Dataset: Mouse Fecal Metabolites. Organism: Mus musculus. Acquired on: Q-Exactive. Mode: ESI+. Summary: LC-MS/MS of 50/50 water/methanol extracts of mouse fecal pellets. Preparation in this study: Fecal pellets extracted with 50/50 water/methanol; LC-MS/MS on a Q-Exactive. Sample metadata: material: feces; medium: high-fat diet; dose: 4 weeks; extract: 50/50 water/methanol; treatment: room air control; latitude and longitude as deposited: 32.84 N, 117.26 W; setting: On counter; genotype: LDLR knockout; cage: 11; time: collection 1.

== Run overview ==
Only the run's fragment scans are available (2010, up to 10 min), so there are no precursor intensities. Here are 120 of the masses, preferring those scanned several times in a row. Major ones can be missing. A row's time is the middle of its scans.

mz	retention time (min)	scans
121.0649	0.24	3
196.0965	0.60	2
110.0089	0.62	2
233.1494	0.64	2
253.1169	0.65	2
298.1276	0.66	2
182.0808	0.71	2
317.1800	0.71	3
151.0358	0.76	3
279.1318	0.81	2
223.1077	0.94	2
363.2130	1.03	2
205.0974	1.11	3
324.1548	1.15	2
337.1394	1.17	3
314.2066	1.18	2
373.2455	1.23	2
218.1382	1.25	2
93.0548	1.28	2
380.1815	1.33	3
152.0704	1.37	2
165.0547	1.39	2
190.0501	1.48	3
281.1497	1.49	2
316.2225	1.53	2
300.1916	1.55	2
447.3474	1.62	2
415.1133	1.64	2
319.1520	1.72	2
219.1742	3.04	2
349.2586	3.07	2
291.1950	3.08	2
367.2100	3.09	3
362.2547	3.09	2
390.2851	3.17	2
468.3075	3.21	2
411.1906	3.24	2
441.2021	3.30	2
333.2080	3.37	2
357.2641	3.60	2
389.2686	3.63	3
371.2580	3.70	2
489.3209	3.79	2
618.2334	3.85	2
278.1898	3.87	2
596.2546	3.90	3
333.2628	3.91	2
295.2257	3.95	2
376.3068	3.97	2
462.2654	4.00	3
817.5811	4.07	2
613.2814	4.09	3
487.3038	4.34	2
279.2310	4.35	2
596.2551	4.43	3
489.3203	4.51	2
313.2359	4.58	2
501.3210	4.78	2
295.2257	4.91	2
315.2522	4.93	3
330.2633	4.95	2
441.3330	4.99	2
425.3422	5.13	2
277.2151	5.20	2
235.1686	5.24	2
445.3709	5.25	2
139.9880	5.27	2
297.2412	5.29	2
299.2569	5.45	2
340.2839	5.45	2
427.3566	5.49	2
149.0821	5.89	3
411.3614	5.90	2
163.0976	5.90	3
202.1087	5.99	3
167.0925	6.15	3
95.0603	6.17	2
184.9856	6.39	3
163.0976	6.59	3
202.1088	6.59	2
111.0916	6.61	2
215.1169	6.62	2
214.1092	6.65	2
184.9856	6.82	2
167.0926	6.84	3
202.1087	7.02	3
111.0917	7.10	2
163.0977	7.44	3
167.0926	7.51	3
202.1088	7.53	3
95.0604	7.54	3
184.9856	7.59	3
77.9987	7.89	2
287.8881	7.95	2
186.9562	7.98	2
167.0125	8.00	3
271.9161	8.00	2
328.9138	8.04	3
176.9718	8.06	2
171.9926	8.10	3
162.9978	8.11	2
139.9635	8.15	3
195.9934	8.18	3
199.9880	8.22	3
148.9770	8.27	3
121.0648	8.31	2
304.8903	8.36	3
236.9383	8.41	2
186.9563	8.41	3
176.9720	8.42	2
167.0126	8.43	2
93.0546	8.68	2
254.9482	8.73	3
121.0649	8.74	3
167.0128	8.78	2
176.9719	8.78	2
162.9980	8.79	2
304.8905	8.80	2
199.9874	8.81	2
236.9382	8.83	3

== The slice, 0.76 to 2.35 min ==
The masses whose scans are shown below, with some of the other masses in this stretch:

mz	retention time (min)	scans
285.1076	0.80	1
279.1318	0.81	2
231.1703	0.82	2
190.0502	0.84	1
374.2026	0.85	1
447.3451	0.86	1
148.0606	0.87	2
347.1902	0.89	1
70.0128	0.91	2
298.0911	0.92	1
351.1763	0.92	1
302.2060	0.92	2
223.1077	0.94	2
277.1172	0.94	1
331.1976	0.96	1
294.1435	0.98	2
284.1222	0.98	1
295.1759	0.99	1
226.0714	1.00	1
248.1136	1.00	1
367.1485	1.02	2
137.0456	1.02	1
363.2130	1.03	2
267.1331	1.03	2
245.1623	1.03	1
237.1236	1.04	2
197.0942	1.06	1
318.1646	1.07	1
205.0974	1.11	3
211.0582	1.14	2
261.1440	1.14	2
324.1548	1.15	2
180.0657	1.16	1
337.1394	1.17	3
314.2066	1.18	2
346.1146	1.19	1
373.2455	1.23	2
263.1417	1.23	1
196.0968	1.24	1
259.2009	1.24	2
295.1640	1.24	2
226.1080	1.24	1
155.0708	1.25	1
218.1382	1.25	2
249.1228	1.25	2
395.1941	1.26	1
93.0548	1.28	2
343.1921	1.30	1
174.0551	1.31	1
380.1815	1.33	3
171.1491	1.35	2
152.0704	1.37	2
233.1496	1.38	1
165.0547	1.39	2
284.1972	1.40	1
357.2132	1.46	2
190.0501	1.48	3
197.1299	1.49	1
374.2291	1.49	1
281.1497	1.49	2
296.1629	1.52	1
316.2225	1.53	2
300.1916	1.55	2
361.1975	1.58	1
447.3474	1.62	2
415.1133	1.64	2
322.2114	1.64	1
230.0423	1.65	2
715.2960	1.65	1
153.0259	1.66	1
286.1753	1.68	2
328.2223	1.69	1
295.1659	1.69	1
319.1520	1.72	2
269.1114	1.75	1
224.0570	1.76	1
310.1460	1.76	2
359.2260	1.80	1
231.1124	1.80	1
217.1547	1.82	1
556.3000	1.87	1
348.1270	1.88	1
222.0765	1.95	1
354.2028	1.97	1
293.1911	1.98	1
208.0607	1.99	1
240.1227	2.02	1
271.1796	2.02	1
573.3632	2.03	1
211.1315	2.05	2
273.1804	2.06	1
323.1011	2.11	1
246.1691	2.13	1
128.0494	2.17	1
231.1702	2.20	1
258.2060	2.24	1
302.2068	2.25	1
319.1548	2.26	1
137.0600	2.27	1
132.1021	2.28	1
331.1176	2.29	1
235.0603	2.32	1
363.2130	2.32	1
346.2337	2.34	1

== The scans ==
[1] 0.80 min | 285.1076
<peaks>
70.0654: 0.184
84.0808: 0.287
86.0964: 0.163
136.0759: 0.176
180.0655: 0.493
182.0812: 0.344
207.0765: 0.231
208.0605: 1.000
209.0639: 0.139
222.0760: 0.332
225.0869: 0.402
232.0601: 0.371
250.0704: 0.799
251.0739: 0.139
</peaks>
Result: Composition C12H17N2O6+; not identified further.
Fragment ions:
- 70.0654 = C4H8N+
- 84.0808 = C5H10N+
- 86.0964 = C5H12N+
- 136.0759 = C8H10NO+
- 180.0655 = C9H10NO3+
- 182.0812 = C9H12NO3+
- 207.0765 = C10H11N2O3+
- 208.0605 = C10H10NO4+
- 222.0760 = C11H12NO4+
- 225.0869 = C10H13N2O4+
- 232.0601 = C12H10NO4+
- 250.0704 = C12H12NO5+

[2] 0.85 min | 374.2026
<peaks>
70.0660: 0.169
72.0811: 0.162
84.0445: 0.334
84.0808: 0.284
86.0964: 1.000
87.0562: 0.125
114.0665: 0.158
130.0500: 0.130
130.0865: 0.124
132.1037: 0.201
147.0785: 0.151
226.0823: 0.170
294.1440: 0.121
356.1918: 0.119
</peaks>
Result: C15H28N5O6+; most likely C15H27N5O6 as [M+H]+. No structure assigned.
Fragment ions:
- 70.0660 = C4H8N+
- 72.0811 = C4H10N+
- 84.0445 = C4H6NO+
- 84.0808 = C5H10N+
- 86.0964 = C5H12N+
- 87.0562 = C3H7N2O+
- 114.0665 = C4H8N3O+
- 130.0500 = C5H8NO3+
- 130.0865 = C6H12NO2+
- 226.0823 = C9H12N3O4+
- 294.1440 = C14H20N3O4+
- 356.1918 = C15H26N5O5+

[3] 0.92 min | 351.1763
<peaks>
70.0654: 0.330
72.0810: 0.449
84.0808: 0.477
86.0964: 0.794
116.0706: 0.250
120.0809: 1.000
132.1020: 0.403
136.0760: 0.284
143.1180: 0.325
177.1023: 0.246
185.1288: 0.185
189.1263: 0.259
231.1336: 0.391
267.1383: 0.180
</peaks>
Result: C14H27N2O8+; most likely C14H26N2O8 as [M+H]+. No structure assigned.
Fragment ions:
- 70.0654 = C4H8N+
- 72.0810 = C4H10N+
- 84.0808 = C5H10N+
- 86.0964 = C5H12N+
- 116.0706 = C5H10NO2+
- 120.0809 = C8H10N+
- 132.1020 = C6H14NO2+
- 136.0760 = C8H10NO+
- 143.1180 = C7H15N2O+
- 177.1023 = C10H13N2O+
- 185.1288 = C9H17N2O2+
- 189.1263 = C13H17O+
- 231.1336 = C10H19N2O4+

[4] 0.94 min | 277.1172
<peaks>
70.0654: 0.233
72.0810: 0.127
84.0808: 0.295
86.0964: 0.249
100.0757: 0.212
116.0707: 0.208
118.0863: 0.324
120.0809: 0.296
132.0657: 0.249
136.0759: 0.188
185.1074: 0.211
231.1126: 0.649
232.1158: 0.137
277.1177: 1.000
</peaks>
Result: Tentative composition C14H17N2O4+.
Fragment ions:
- 70.0654 = C4H8N+
- 72.0810 = C4H10N+
- 84.0808 = C5H10N+
- 86.0964 = C5H12N+
- 100.0757 = C5H10NO+
- 116.0707 = C5H10NO2+
- 118.0863 = C5H12NO2+
- 120.0809 = C8H10N+
- 132.0657 = C5H10NO3+
- 136.0759 = C8H10NO+
- 185.1074 = C12H13N2+
- 231.1126 = C13H15N2O2+
- 277.1177 = C14H17N2O4+ (precursor)

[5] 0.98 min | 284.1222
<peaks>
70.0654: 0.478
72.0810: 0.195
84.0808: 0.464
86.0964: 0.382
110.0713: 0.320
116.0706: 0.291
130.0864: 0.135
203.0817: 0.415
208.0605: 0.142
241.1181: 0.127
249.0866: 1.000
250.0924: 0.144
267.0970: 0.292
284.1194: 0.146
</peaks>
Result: Composition C12H18N3O5+; not identified further.
Fragment ions:
- 70.0654 = C4H8N+
- 72.0810 = C4H10N+
- 84.0808 = C5H10N+
- 86.0964 = C5H12N+
- 110.0713 = C5H8N3+
- 116.0706 = C5H10NO2+
- 130.0864 = C6H12NO2+
- 203.0817 = C11H11N2O2+
- 208.0605 = C10H10NO4+
- 241.1181 = C11H17N2O4+
- 249.0866 = C12H13N2O4+
- 267.0970 = C12H15N2O5+

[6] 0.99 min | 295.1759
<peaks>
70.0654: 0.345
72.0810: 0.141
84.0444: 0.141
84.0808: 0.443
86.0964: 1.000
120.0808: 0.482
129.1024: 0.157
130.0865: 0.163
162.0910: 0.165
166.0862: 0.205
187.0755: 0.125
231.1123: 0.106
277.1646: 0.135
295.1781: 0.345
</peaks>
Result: Tentative composition C14H23N4O3+.
Fragment ions:
- 70.0654 = C4H8N+
- 72.0810 = C4H10N+
- 84.0444 = C4H6NO+
- 84.0808 = C5H10N+
- 86.0964 = C5H12N+
- 120.0808 = C8H10N+
- 129.1024 = C6H13N2O+
- 130.0865 = C6H12NO2+
- 162.0910 = C10H12NO+
- 166.0862 = C9H12NO2+
- 187.0755 = C12H11O2+
- 231.1123 = C13H15N2O2+
- 277.1646 = C14H21N4O2+
- 295.1781 = C14H23N4O3+ (precursor)

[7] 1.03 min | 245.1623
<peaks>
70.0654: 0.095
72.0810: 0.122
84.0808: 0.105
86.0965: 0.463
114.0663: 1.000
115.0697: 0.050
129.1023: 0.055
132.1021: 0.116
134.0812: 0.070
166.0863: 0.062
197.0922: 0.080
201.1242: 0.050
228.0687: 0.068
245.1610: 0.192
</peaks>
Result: C10H21N4O3+; most likely C10H20N4O3 as [M+H]+. No structure assigned. Likely class: Carboxylic acids and derivatives.
Fragment ions:
- 70.0654 = C4H8N+
- 72.0810 = C4H10N+
- 84.0808 = C5H10N+
- 86.0965 = C5H12N+
- 114.0663 = C4H8N3O+
- 129.1023 = C6H13N2O+
- 132.1021 = C6H14NO2+
- 134.0812 = C5H12NO3+
- 166.0863 = C9H12NO2+
- 201.1242 = C9H17N2O3+
- 245.1610 = C10H21N4O3+ (precursor)

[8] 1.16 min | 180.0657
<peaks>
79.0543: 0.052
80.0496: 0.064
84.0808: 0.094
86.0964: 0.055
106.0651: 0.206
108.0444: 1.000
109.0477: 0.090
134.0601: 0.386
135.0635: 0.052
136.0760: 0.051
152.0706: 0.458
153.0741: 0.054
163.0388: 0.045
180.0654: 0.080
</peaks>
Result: Composition C9H10NO3+; not identified further.
Candidates, with the chance of each:
- 2-[2-formyl-5-(hydroxymethyl)pyrrol-1-yl]propanoic acid, CC(C(=O)O)n1c(C=O)ccc1CO as [M+H-H2O]+ (in silico): 17%
- CC1C(=O)OCc2ccc(C=O)n21 as [M+H]+: 4%
- not listed: 79%
Fragment ions:
- 79.0543 = C6H7+
- 80.0496 = C5H6N+
- 106.0651 = C7H8N+
- 108.0444 = C6H6NO+
- 134.0601 = C8H8NO+
- 136.0760 = C8H10NO+
- 152.0706 = C8H10NO2+
- 163.0388 = C9H7O3+
- 180.0654 = C9H10NO3+ (precursor)

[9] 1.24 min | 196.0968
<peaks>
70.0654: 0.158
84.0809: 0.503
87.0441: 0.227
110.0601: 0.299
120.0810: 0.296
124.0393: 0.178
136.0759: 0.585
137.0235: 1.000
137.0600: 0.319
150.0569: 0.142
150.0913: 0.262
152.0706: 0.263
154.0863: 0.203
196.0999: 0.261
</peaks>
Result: C10H14NO3+; most likely C10H13NO3 as [M+H]+. No structure assigned.
Candidates for C10H13NO3 [M+H]+, with the chance of each:
- N-Acetyldopamine, CC(=O)NCCc1ccc(O)c(O)c1: 20%
- 8a-hydroxy-4,7-dimethyl-2,3-dihydro-1,4-benzoxazin-6-one, CC1=CC2(O)OCCN(C)C2=CC1=O: 5%
- not listed: 75%
Fragment ions:
- 70.0654 = C4H8N+
- 84.0809 = C5H10N+
- 87.0441 = C4H7O2+
- 110.0601 = C6H8NO+
- 120.0810 = C8H10N+
- 124.0393 = C6H6NO2+
- 136.0759 = C8H10NO+
- 137.0235 = C7H5O3+
- 137.0600 = C8H9O2+
- 150.0913 = C9H12NO+
- 152.0706 = C8H10NO2+
- 154.0863 = C8H12NO2+

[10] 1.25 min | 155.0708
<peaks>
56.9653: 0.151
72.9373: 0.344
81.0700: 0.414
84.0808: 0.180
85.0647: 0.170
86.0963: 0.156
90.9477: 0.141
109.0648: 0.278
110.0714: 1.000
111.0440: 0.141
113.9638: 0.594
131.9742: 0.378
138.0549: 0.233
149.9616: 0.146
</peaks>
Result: Mass differences fit CH2O2 to 109.0648, C2H2O3 to 81.0700. By mass alone: 81.0700 C6H9+.

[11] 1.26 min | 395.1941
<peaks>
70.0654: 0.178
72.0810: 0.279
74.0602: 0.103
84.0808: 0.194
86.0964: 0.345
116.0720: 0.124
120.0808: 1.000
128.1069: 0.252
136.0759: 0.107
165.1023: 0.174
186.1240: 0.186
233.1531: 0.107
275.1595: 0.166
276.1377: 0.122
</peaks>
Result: C18H27N4O6+; most likely C18H26N4O6 as [M+H]+. No structure assigned. A better scan would help confirm this.
Fragment ions:
- 70.0654 = C4H8N+
- 72.0810 = C4H10N+
- 74.0602 = C3H8NO+
- 84.0808 = C5H10N+
- 86.0964 = C5H12N+
- 120.0808 = C8H10N+
- 128.1069 = C7H14NO+
- 136.0759 = C8H10NO+
- 165.1023 = C9H13N2O+
- 186.1240 = C8H16N3O2+
- 233.1531 = C15H21O2+
- 275.1595 = C12H23N2O5+

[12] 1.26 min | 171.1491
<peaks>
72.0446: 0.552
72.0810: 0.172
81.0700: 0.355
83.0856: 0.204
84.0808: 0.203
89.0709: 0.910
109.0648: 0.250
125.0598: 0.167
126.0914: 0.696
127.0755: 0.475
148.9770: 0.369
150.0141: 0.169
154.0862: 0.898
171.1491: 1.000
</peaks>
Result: Tentative composition C9H19N2O+.
Candidates for C9H18N2O [M+H]+, with the chance of each:
- 3-Cyclohexyl-1,1-dimethylurea, CN(C)C(=O)NC1CCCCC1: 11%
- not listed: 89%
Fragment ions:
- 72.0446 = C3H6NO+
- 72.0810 = C4H10N+
- 81.0700 = C6H9+
- 83.0856 = C6H11+
- 84.0808 = C5H10N+
- 89.0709 = C3H9N2O+
- 126.0914 = C7H12NO+
- 171.1491 = C9H19N2O+ (precursor)

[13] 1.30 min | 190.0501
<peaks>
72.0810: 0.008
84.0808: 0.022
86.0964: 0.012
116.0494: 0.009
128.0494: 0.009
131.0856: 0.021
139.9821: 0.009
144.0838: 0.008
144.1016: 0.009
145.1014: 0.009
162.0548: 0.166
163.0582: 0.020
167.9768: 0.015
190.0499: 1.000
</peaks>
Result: C10H8NO3+; most likely C10H7NO3 as [M+H]+. No structure assigned.
Candidates for C10H7NO3 [M+H]+, with the chance of each:
- Kynurenic acid, O=C(O)c1cc(=O)c2ccccc2[nH]1: 37%
- 8-hydroxy-2-quinolinecarboxylic acid, O=C(O)c1ccc2cccc(O)c2n1: 16%
- 3-Hydroxyquinoline-2-carboxylic acid, O=C(O)c1nc2ccccc2cc1O: 6%
- not listed: 41%
Fragment ions:
- 116.0494 = C8H6N+
- 128.0494 = C9H6N+
- 162.0548 = C9H8NO2+
- 190.0499 = C10H8NO3+ (precursor)

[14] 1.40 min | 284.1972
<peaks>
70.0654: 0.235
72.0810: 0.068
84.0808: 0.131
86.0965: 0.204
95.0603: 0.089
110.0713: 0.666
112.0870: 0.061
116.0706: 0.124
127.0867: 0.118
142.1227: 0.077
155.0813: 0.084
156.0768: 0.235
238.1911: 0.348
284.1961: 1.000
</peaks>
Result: C14H26N3O3+; most likely C14H25N3O3 as [M+H]+. No structure assigned.
Fragment ions:
- 70.0654 = C4H8N+
- 72.0810 = C4H10N+
- 84.0808 = C5H10N+
- 86.0965 = C5H12N+
- 95.0603 = C5H7N2+
- 110.0713 = C5H8N3+
- 112.0870 = C5H10N3+
- 116.0706 = C5H10NO2+
- 127.0867 = C6H11N2O+
- 142.1227 = C8H16NO+
- 155.0813 = C7H11N2O2+
- 156.0768 = C6H10N3O2+
- 238.1911 = C13H24N3O+
- 284.1961 = C14H26N3O3+ (precursor)

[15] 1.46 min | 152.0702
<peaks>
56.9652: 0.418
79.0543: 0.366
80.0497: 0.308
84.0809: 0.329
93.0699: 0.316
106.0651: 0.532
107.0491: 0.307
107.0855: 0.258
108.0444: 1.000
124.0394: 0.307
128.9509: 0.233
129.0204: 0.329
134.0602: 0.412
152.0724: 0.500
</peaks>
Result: Composition C8H10NO2+; not identified further. Possibly formed in the source.
Fragment ions:
- 79.0543 = C6H7+
- 80.0497 = C5H6N+
- 93.0699 = C7H9+
- 106.0651 = C7H8N+
- 107.0491 = C7H7O+
- 108.0444 = C6H6NO+
- 124.0394 = C6H6NO2+
- 134.0602 = C8H8NO+
- 152.0724 = C8H10NO2+ (precursor)

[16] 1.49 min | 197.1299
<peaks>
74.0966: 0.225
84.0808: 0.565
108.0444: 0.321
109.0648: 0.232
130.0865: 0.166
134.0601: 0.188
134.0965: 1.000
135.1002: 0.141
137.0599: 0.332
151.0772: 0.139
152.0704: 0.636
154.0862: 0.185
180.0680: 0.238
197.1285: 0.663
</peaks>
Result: Composition C10H17N2O2+; not identified further.
Fragment ions:
- 74.0966 = C4H12N+
- 84.0808 = C5H10N+
- 108.0444 = C6H6NO+
- 109.0648 = C7H9O+
- 130.0865 = C6H12NO2+
- 134.0601 = C8H8NO+
- 134.0965 = C9H12N+
- 137.0599 = C8H9O2+
- 152.0704 = C8H10NO2+
- 154.0862 = C8H12NO2+
- 197.1285 = C10H17N2O2+ (precursor)

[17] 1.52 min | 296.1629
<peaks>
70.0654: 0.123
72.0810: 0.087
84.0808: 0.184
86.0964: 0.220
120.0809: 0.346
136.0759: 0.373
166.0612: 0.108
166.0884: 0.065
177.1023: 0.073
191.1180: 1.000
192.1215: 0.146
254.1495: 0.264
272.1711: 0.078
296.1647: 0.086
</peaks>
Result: Tentative composition C14H22N3O4+. A better scan would help confirm this.
Fragment ions:
- 70.0654 = C4H8N+
- 72.0810 = C4H10N+
- 84.0808 = C5H10N+
- 86.0964 = C5H12N+
- 120.0809 = C8H10N+
- 136.0759 = C8H10NO+
- 166.0612 = C7H8N3O2+
- 177.1023 = C10H13N2O+
- 191.1180 = C11H15N2O+
- 254.1495 = C12H20N3O3+

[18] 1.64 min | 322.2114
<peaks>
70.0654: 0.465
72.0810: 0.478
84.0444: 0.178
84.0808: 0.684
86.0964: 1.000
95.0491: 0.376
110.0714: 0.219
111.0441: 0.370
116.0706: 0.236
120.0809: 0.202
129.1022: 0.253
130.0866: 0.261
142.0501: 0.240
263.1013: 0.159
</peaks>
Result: By mass alone: 142.0501 C6H8NO3+, 120.0809 C8H10N+, 116.0706 C5H10NO2+, 86.0964 C5H12N+, 84.0808 C5H10N+, 84.0444 C4H6NO+, 72.0810 C4H10N+, 70.0654 C4H8N+. Tentative formulas, best first: C17H28N3O3+, score 0.39.

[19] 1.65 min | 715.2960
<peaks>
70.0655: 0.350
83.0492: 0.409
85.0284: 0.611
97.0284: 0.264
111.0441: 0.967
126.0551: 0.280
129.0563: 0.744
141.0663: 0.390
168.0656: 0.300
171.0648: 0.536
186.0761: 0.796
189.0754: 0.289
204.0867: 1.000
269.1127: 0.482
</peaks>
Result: By mass alone: 85.0284 C4H5O2+, 70.0655 C4H8N+.

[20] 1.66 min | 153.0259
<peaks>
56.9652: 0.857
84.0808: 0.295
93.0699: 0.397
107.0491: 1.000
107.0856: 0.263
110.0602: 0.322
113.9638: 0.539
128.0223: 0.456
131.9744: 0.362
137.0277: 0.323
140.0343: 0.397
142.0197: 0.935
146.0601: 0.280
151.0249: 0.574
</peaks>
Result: No confident match or formula.

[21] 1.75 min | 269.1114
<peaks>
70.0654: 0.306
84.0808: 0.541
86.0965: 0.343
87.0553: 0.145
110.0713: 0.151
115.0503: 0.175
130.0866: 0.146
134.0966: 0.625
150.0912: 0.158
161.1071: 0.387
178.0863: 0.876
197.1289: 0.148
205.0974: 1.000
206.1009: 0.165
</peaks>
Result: C12H17N2O5+; most likely C12H16N2O5 as [M+H]+. No structure assigned. Likely class: Carboxylic acids and derivatives.
Fragment ions:
- 70.0654 = C4H8N+
- 84.0808 = C5H10N+
- 86.0965 = C5H12N+
- 87.0553 = C3H7N2O+
- 115.0503 = C4H7N2O2+
- 130.0866 = C6H12NO2+
- 134.0966 = C9H12N+
- 150.0912 = C9H12NO+
- 161.1071 = C10H13N2+
- 178.0863 = C10H12NO2+
- 197.1289 = C10H17N2O2+
- 205.0974 = C11H13N2O2+

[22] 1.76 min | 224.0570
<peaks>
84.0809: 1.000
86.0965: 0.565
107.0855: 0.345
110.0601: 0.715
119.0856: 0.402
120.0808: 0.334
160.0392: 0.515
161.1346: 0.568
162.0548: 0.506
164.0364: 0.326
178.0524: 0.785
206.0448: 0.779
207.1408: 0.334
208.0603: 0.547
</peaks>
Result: Tentative composition C10H10NO5+. This ion alone may not settle the call.

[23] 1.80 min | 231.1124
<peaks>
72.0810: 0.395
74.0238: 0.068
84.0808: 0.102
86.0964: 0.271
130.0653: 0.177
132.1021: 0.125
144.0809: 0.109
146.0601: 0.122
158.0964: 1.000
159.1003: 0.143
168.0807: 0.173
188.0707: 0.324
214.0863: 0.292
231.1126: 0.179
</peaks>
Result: Level 3: C13H14N2O2 | [M+H]+ | Tetrahydroharman-3-carboxylic acid or isomer | CC1NC(C(=O)O)Cc2c1[nH]c1ccccc21. Belongs to Alkaloids and derivatives > Harmala alkaloids.
Fragment ions:
- 74.0238 = C2H4NO2+
- 130.0653 = C9H8N+
- 144.0809 = C10H10N+
- 146.0601 = C9H8NO+
- 158.0964 = C11H12N+
- 168.0807 = C12H10N+
- 188.0707 = C11H10NO2+
- 214.0863 = C13H12NO2+
- 231.1126 = C13H15N2O2+ (precursor)

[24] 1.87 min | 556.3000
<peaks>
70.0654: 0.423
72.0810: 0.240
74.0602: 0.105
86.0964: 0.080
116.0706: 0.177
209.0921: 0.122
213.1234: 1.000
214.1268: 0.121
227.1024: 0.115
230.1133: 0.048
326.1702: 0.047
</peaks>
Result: C25H42N5O9+; most likely C25H41N5O9 as [M+H]+. No structure assigned. Likely class: Polypeptides.
Candidates for C25H41N5O9 [M+H]+, with the chance of each:
- CC(=O)NC(C(=O)NC(C(=O)NC(C(=O)N1CCCC1C(=O)N1CCCC1C(=O)O)C(C)C)C(C)O)C(C)O (in silico): 20%
- not listed: 80%
Fragment ions:
- 70.0654 = C4H8N+
- 72.0810 = C4H10N+
- 74.0602 = C3H8NO+
- 86.0964 = C5H12N+
- 116.0706 = C5H10NO2+
- 209.0921 = C10H13N2O3+
- 213.1234 = C10H17N2O3+
- 227.1024 = C10H15N2O4+
- 230.1133 = C9H16N3O4+
- 326.1702 = C15H24N3O5+

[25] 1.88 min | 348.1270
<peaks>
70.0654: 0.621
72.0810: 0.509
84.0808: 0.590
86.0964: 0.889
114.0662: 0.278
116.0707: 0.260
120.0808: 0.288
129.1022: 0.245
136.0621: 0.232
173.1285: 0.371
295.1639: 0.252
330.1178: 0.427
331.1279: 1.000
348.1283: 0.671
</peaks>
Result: Mass differences fit H2O to 330.1178. By mass alone: 120.0808 C8H10N+, 116.0707 C5H10NO2+, 86.0964 C5H12N+, 84.0808 C5H10N+, 72.0810 C4H10N+, 70.0654 C4H8N+.

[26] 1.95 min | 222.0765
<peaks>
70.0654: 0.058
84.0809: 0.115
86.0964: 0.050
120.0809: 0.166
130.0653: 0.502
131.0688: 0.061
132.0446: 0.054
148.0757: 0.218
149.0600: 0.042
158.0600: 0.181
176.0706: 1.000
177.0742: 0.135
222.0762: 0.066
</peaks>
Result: C11H12NO4+; most likely C11H11NO4 as [M+H]+. No structure assigned.
Fragment ions:
- 70.0654 = C4H8N+
- 120.0809 = C8H10N+
- 130.0653 = C9H8N+
- 132.0446 = C8H6NO+
- 148.0757 = C9H10NO+
- 149.0600 = C9H9O2+
- 158.0600 = C10H8NO+
- 176.0706 = C10H10NO2+
- 222.0762 = C11H12NO4+ (precursor)

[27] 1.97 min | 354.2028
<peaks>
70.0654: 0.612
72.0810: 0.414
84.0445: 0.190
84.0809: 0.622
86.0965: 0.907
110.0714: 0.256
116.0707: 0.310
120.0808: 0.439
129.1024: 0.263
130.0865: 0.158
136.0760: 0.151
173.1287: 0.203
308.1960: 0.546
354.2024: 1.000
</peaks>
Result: Tentative composition C15H29N3NaO5+. This ion alone may not settle the call.
Fragment ions:
- 70.0654 = C4H8N+
- 72.0810 = C4H10N+
- 84.0445 = C4H6NO+
- 84.0809 = C5H10N+
- 86.0965 = C5H12N+
- 110.0714 = C5H8N3+
- 116.0707 = C5H10NO2+
- 120.0808 = C8H10N+
- 129.1024 = C6H13N2O+
- 130.0865 = C6H12NO2+
- 136.0760 = C8H10NO+
- 308.1960 = C14H27N3NaO3+
- 354.2024 = C15H29N3NaO5+ (precursor)

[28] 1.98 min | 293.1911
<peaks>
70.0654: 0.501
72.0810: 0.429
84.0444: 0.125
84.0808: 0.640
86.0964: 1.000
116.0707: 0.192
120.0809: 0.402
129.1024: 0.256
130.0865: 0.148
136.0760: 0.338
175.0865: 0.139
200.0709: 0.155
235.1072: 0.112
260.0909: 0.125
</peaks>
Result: By mass alone: 116.0707 C5H10NO2+, 86.0964 C5H12N+, 84.0808 C5H10N+, 84.0444 C4H6NO+, 72.0810 C4H10N+, 70.0654 C4H8N+.

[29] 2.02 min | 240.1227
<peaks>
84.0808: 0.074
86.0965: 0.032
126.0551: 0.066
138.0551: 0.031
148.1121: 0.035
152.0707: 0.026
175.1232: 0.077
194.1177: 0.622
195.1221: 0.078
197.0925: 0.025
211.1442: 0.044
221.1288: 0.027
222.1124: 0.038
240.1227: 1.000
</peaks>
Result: C12H18NO4+; most likely C12H17NO4 as [M+H]+. No structure assigned.
Fragment ions:
- 84.0808 = C5H10N+
- 86.0965 = C5H12N+
- 126.0551 = C6H8NO2+
- 138.0551 = C7H8NO2+
- 148.1121 = C10H14N+
- 152.0707 = C8H10NO2+
- 194.1177 = C11H16NO2+
- 222.1124 = C12H16NO3+
- 240.1227 = C12H18NO4+ (precursor)

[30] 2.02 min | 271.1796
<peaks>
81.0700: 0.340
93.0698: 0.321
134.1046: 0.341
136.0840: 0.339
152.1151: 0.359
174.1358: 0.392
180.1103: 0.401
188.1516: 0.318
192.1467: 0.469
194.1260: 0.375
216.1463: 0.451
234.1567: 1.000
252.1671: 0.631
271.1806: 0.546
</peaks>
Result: By mass alone: 93.0698 C7H9+, 81.0700 C6H9+.

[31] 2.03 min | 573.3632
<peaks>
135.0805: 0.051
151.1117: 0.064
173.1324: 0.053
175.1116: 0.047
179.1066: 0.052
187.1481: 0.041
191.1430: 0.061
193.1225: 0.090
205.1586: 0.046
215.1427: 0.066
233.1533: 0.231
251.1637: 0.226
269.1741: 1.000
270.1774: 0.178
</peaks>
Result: Composition C30H53O10+; not identified further.
Fragment ions:
- 135.0805 = C9H11O+
- 151.1117 = C10H15O+
- 173.1324 = C13H17+
- 175.1116 = C12H15O+
- 179.1066 = C11H15O2+
- 187.1481 = C14H19+
- 191.1430 = C13H19O+
- 193.1225 = C12H17O2+
- 205.1586 = C14H21O+
- 215.1427 = C15H19O+
- 233.1533 = C15H21O2+
- 251.1637 = C15H23O3+
- 269.1741 = C15H25O4+

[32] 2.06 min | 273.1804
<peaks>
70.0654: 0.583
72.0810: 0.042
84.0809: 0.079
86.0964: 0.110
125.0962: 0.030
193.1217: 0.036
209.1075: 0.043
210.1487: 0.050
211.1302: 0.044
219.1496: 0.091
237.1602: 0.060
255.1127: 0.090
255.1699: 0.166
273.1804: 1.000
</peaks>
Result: Tentative composition C13H25N2O4+.
Fragment ions:
- 70.0654 = C4H8N+
- 72.0810 = C4H10N+
- 84.0809 = C5H10N+
- 86.0964 = C5H12N+
- 125.0962 = C8H13O+
- 193.1217 = C12H17O2+
- 210.1487 = C12H20NO2+
- 219.1496 = C13H19N2O+
- 237.1602 = C13H21N2O2+
- 255.1699 = C13H23N2O3+
- 273.1804 = C13H25N2O4+ (precursor)

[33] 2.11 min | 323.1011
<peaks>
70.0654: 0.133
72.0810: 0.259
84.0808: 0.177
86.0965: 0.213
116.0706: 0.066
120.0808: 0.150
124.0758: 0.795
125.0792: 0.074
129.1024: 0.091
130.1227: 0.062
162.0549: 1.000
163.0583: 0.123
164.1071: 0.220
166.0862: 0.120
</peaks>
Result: Possibly a dimer of the ion at 162.0549. By mass alone: 120.0808 C8H10N+, 116.0706 C5H10NO2+, 86.0965 C5H12N+, 84.0808 C5H10N+, 72.0810 C4H10N+, 70.0654 C4H8N+.

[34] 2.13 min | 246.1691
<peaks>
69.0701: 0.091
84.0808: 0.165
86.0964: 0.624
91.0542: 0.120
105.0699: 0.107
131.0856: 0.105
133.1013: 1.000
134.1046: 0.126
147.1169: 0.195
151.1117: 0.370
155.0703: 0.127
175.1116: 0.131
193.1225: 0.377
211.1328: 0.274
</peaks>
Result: Composition C12H24NO4+; not identified further.
Fragment ions:
- 69.0701 = C5H9+
- 91.0542 = C7H7+
- 105.0699 = C8H9+
- 131.0856 = C10H11+
- 133.1013 = C10H13+
- 147.1169 = C11H15+
- 151.1117 = C10H15O+
- 175.1116 = C12H15O+
- 193.1225 = C12H17O2+
- 211.1328 = C12H19O3+

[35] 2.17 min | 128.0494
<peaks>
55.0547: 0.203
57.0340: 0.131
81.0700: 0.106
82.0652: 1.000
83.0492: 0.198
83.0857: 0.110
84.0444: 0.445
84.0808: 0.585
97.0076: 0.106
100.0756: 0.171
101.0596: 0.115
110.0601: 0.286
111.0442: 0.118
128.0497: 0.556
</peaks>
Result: Tentative composition C9H6N+. This ion alone may not settle the call. Some main peaks are unassigned, so the spectrum may be mixed.

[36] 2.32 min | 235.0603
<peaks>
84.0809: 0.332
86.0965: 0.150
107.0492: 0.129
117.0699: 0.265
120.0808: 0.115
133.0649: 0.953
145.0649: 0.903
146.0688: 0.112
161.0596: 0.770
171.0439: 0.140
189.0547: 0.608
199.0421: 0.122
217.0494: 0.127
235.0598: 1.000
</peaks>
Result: Mass differences fit H2O to 217.0494, CH2O2 to 189.0547, CH2O2 + H2O to 171.0439, C2H2O3 to 161.0596. By mass alone: 117.0699 C9H9+, 86.0965 C5H12N+, 84.0809 C5H10N+.

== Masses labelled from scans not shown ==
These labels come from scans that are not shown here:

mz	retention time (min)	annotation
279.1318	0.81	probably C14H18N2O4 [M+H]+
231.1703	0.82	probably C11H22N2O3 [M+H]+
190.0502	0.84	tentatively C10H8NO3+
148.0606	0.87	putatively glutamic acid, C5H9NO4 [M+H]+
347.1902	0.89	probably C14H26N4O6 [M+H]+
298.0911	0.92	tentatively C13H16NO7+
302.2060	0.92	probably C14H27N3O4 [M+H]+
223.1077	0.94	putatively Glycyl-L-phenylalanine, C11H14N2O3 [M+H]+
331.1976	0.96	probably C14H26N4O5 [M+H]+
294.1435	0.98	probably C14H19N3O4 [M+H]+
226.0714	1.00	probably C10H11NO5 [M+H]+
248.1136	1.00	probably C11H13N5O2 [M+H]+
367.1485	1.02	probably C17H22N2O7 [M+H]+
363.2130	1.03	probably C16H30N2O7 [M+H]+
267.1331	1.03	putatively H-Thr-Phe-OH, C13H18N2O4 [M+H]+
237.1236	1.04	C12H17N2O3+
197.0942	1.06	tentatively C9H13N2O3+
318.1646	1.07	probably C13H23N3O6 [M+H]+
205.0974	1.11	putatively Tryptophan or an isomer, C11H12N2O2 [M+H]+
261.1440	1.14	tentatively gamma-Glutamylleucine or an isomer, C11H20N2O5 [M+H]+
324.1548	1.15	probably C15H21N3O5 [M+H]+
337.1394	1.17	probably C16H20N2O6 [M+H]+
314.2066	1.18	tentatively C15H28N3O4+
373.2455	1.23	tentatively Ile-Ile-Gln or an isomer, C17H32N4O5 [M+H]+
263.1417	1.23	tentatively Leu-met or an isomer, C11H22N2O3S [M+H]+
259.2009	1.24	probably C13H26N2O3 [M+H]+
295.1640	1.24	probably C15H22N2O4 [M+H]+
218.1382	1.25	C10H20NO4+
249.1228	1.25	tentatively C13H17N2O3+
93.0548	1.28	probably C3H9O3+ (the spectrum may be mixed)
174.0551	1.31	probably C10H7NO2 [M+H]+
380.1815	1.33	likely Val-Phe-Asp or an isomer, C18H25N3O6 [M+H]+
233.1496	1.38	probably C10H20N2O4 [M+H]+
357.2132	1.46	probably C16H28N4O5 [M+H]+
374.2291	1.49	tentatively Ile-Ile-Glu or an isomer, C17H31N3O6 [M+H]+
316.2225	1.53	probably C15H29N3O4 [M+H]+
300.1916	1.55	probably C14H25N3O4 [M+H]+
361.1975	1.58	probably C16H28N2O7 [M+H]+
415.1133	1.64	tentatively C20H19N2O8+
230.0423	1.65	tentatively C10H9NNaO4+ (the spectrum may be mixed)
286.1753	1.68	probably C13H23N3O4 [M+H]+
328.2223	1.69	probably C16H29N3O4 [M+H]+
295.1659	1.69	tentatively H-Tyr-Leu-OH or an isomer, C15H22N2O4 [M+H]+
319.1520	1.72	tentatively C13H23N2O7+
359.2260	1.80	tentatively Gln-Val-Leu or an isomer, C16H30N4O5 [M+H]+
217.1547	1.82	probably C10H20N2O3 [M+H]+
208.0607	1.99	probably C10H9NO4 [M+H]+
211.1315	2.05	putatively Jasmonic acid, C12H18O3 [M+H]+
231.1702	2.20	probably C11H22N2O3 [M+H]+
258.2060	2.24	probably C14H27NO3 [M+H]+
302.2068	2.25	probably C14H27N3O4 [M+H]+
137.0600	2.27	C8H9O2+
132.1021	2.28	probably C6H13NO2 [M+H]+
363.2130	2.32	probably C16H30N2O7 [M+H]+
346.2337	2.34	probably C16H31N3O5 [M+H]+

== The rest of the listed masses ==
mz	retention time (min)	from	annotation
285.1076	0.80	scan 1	C12H17N2O6+
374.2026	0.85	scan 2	probably C15H27N5O6 [M+H]+
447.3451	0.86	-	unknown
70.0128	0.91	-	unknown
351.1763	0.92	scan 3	probably C14H26N2O8 [M+H]+
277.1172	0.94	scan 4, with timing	probably [M+H-NH3]+ of the molecule that gives 294.1435 (C14H19N3O4)
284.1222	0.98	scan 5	C12H18N3O5+
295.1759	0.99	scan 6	tentatively C14H23N4O3+
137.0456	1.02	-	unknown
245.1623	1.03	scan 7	probably C10H20N4O3 [M+H]+
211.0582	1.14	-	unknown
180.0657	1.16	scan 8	C9H10NO3+
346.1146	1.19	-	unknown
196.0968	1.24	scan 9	probably C10H13NO3 [M+H]+
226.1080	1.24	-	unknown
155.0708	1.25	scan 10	unknown
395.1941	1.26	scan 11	probably C18H26N4O6 [M+H]+
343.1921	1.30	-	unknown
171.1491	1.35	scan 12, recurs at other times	tentatively C9H19N2O+ (perhaps background, or a peak's tail)
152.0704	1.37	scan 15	C8H10NO2+
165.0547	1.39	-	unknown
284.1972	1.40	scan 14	probably C14H25N3O3 [M+H]+
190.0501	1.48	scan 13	probably C10H7NO3 [M+H]+
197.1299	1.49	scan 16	C10H17N2O2+
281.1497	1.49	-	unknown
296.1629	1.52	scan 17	tentatively C14H22N3O4+
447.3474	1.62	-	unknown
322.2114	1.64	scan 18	unknown
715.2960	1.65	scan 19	unknown
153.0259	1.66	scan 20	unknown
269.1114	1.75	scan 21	probably C12H16N2O5 [M+H]+
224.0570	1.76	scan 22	tentatively C10H10NO5+
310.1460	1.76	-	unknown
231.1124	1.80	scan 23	tentatively Tetrahydroharman-3-carboxylic acid or an isomer, C13H14N2O2 [M+H]+
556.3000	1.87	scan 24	probably C25H41N5O9 [M+H]+
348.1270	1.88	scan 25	unknown
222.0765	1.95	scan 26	probably C11H11NO4 [M+H]+
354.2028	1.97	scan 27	tentatively C15H29N3NaO5+
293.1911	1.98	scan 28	unknown
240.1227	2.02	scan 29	probably C12H17NO4 [M+H]+
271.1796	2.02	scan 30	unknown
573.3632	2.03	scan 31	C30H53O10+
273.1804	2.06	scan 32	tentatively C13H25N2O4+
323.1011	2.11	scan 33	unknown
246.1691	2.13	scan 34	C12H24NO4+
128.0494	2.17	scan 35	tentatively C9H6N+ (the spectrum may be mixed)
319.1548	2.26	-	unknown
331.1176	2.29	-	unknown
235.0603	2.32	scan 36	unknown

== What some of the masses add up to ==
- At 0.98 min, 2 masses probably come from one molecule, C14H19N3O4: 294.1435 [M+H]+ and 277.1172 [M+H-NH3]+.